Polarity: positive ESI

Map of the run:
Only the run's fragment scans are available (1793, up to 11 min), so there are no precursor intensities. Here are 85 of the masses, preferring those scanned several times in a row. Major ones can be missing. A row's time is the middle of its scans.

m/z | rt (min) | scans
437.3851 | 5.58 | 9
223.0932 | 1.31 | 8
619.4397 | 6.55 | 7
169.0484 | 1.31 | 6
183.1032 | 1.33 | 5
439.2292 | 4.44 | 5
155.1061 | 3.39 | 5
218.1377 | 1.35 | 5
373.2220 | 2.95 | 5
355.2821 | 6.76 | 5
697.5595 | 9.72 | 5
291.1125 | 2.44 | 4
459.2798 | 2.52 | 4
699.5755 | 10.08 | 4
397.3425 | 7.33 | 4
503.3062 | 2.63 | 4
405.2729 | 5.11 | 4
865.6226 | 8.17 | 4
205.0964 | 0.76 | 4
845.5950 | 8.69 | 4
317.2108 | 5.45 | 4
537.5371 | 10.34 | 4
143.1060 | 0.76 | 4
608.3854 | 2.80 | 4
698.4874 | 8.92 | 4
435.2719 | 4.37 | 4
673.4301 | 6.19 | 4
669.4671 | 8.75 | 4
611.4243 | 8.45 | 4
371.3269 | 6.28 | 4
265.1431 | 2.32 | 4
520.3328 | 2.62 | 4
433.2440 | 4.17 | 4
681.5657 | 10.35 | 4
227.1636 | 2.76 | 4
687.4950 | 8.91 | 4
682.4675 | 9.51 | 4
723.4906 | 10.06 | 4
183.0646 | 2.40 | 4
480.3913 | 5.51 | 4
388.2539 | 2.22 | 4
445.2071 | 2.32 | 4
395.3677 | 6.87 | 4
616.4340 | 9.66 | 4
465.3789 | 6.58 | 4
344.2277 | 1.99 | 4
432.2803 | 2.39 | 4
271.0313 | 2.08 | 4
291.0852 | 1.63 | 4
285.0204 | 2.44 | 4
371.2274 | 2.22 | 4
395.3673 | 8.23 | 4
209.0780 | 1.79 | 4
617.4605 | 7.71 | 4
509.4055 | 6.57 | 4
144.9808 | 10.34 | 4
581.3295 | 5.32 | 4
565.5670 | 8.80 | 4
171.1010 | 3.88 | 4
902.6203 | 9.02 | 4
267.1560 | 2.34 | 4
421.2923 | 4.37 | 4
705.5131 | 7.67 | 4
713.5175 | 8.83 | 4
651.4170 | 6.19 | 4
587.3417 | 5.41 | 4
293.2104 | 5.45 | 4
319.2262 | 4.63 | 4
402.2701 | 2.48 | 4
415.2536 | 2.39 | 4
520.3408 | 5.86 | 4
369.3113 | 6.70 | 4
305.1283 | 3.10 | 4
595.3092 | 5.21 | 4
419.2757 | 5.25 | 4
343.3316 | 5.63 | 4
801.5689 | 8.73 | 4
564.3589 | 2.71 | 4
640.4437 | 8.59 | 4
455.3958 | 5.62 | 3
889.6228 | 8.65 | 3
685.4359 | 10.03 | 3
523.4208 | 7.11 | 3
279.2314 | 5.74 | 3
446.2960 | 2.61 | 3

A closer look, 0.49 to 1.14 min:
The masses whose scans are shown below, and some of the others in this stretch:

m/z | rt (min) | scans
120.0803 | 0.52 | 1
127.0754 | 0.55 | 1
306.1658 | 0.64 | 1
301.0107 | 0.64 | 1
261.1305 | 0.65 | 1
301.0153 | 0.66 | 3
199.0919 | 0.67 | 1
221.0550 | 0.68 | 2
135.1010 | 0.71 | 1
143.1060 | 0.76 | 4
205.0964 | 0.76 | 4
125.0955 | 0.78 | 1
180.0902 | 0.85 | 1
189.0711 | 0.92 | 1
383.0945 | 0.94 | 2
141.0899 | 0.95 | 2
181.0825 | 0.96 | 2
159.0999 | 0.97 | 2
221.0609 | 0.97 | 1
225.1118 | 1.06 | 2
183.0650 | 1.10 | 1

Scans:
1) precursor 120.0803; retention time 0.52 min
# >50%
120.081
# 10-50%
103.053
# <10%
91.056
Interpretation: The ion is C8H10N+. A better scan would help confirm this. Estimated probability 0.92.
Peaks: m/z 120.081 C8H10N+ (precursor) | m/z 103.053 C8H7+

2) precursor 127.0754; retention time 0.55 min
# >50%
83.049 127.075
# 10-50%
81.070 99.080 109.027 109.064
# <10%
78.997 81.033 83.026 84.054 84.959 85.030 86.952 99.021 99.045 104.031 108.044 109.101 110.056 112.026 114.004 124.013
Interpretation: [M+H]+ of C7H10O2; best candidate, uncertain: 2-(Ethoxymethyl)furan, CCOCc1ccco1. A better scan would help confirm this. Estimated probability 0.54.
Possible structures for C7H10O2 [M+H]+ (probability): 2-(Ethoxymethyl)furan, CCOCc1ccco1 (0.54) | 5-methylhex-4-ene-2,3-dione, CC(=O)C(=O)C=C(C)C (0.10) | 5-methyl-3-oxohex-4-enal, CC(C)=CC(=O)CC=O (0.03) | none of these (0.33)
Peaks: m/z 127.075 C7H11O2+ (precursor) | m/z 109.064 C7H9O+ | m/z 99.080 C6H11O+ | m/z 83.049 C5H7O+ | m/z 81.070 C6H9+ | m/z 81.033 C5H5O+

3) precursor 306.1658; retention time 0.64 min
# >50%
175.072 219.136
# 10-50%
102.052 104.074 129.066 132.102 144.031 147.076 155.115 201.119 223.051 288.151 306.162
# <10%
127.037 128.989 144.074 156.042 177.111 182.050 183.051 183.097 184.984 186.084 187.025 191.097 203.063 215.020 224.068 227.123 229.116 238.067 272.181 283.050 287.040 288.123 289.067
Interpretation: Ion formula probably C12H24N3O6+.

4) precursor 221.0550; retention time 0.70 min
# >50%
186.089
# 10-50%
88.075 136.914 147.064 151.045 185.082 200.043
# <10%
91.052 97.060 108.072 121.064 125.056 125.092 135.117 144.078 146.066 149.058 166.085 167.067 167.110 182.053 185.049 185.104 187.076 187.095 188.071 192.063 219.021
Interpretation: Formula: undetermined. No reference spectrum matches.

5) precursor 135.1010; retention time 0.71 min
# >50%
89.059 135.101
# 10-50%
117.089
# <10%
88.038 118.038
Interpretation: [M+H]+ of C6H14O3, probably 2-(2-Ethoxyethoxy)ethanol, CCOCCOCCO. Estimated probability 0.80.
Possible structures for C6H14O3 [M+H]+ (probability): 2-(2-Ethoxyethoxy)ethanol, CCOCCOCCO (0.80) | none of these (0.20)
Peaks: m/z 135.101 C6H15O3+ (precursor) | m/z 89.059 C4H9O2+

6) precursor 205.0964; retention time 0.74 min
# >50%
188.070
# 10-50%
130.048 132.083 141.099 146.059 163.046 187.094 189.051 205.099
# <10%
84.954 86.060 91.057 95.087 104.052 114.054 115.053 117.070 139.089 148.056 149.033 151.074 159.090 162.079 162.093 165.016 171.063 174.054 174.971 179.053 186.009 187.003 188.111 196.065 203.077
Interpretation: Ion formula probably C11H13N2O2+. Estimated probability 0.84.
Possible structures for C11H12N2O2 [M+H]+ (probability): Tryptophan, NC(Cc1c[nH]c2ccccc12)C(=O)O (0.19) | none of these (0.81)
Peaks: m/z 188.070 C11H10NO2+ | m/z 174.054 C10H8NO2+ | m/z 149.033 C7H5N2O2+ | m/z 146.059 C9H8NO+ | m/z 117.070 C9H9+ | m/z 115.053 C9H7+ | m/z 114.054 C5H8NO2+ | m/z 86.060 C4H8NO+

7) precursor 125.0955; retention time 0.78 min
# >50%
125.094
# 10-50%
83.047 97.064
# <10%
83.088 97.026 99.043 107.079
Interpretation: Ion formula probably C8H13O+. A better scan would help confirm this.

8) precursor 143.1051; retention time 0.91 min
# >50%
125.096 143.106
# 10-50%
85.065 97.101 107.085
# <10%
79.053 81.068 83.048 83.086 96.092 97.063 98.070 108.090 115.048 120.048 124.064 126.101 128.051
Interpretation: Low-mass fragments fit 125.096 C8H13O+, 97.101 C7H13+, 85.065 C5H9O+. Formula: undetermined. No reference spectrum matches.

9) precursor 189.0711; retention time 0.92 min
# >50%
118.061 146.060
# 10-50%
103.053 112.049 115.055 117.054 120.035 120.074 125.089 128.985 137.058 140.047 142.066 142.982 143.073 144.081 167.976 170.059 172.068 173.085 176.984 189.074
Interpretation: Low-mass fragments fit 103.053 C8H7+. Formula: undetermined. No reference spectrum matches.

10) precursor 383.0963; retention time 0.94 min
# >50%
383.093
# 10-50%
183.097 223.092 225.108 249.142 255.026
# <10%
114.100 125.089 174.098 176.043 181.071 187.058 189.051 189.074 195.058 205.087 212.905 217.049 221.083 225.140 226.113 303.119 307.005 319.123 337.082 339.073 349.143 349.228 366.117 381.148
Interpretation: Ion formula probably C15H20NaO10+. A better scan would help confirm this.

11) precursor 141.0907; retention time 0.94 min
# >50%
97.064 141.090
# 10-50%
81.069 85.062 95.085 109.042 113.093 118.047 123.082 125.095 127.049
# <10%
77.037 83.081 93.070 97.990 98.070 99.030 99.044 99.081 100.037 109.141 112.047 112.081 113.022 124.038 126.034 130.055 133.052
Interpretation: The ion is C8H13O2+. A better scan would help confirm this. Estimated probability 0.97.
Peaks: m/z 141.090 C8H13O2+ (precursor) | m/z 99.044 C5H7O2+ | m/z 97.064 C6H9O+ | m/z 95.085 C7H11+ | m/z 93.070 C7H9+ | m/z 81.069 C6H9+

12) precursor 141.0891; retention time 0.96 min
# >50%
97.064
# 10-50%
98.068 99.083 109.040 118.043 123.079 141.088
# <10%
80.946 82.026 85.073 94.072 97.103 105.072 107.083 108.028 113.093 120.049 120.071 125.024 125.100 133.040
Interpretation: Low-mass fragments fit 97.064 C6H9O+. Formula: undetermined. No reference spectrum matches.

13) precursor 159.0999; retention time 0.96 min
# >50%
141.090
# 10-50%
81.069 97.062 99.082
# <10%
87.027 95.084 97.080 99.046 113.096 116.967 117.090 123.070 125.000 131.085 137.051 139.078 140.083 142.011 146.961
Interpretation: Neutral losses: H2O to 141.090. Low-mass fragments fit 81.069 C6H9+. Formula: undetermined. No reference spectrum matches.

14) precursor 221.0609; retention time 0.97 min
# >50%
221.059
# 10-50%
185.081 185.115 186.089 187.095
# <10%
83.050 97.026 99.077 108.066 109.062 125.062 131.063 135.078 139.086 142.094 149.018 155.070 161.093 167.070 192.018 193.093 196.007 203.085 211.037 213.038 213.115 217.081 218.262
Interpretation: Low-mass fragments fit 108.066 C3H10NO3+. Formula: undetermined. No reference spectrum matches.

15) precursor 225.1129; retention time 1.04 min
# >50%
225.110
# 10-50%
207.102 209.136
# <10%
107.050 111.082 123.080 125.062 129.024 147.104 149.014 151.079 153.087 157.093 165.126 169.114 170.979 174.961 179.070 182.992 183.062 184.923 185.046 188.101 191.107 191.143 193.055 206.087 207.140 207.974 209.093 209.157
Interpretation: Ion formula probably C12H17O4+. A better scan would help confirm this.

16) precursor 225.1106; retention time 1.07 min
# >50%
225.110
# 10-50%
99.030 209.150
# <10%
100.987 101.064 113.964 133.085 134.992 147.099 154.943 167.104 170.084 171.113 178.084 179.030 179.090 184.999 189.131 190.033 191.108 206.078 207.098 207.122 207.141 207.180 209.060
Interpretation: Ion formula probably C10H18NaO4+. A better scan would help confirm this.

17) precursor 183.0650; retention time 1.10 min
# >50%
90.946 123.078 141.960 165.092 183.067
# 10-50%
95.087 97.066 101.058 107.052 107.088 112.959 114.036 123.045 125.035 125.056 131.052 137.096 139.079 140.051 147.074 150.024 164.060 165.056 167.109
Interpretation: C9H11O4+; most likely C9H10O4 as [M+H]+. No structure assigned.

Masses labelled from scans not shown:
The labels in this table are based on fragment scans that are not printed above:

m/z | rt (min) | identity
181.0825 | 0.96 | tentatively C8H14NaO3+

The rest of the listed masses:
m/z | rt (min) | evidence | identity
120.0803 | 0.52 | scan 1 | probably C8H10N+
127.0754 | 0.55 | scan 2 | tentatively 2-(Ethoxymethyl)furan, C7H10O2 [M+H]+
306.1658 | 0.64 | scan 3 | tentatively C12H24N3O6+
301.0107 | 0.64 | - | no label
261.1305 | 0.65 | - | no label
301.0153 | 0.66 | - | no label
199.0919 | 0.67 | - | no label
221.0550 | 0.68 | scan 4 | no label
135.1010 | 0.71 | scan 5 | likely 2-(2-Ethoxyethoxy)ethanol, C6H14O3 [M+H]+, usually a lab contaminant
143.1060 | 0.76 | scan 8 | no label
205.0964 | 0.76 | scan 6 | tentatively C11H13N2O2+
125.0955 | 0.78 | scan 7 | tentatively C8H13O+
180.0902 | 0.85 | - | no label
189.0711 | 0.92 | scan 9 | no label
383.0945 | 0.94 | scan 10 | tentatively C15H20NaO10+
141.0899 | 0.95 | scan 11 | probably C8H13O2+
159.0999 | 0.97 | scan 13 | no label
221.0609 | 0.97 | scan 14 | no label
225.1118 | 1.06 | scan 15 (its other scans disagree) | tentatively C12H17O4+
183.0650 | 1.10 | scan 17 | probably C9H10O4 [M+H]+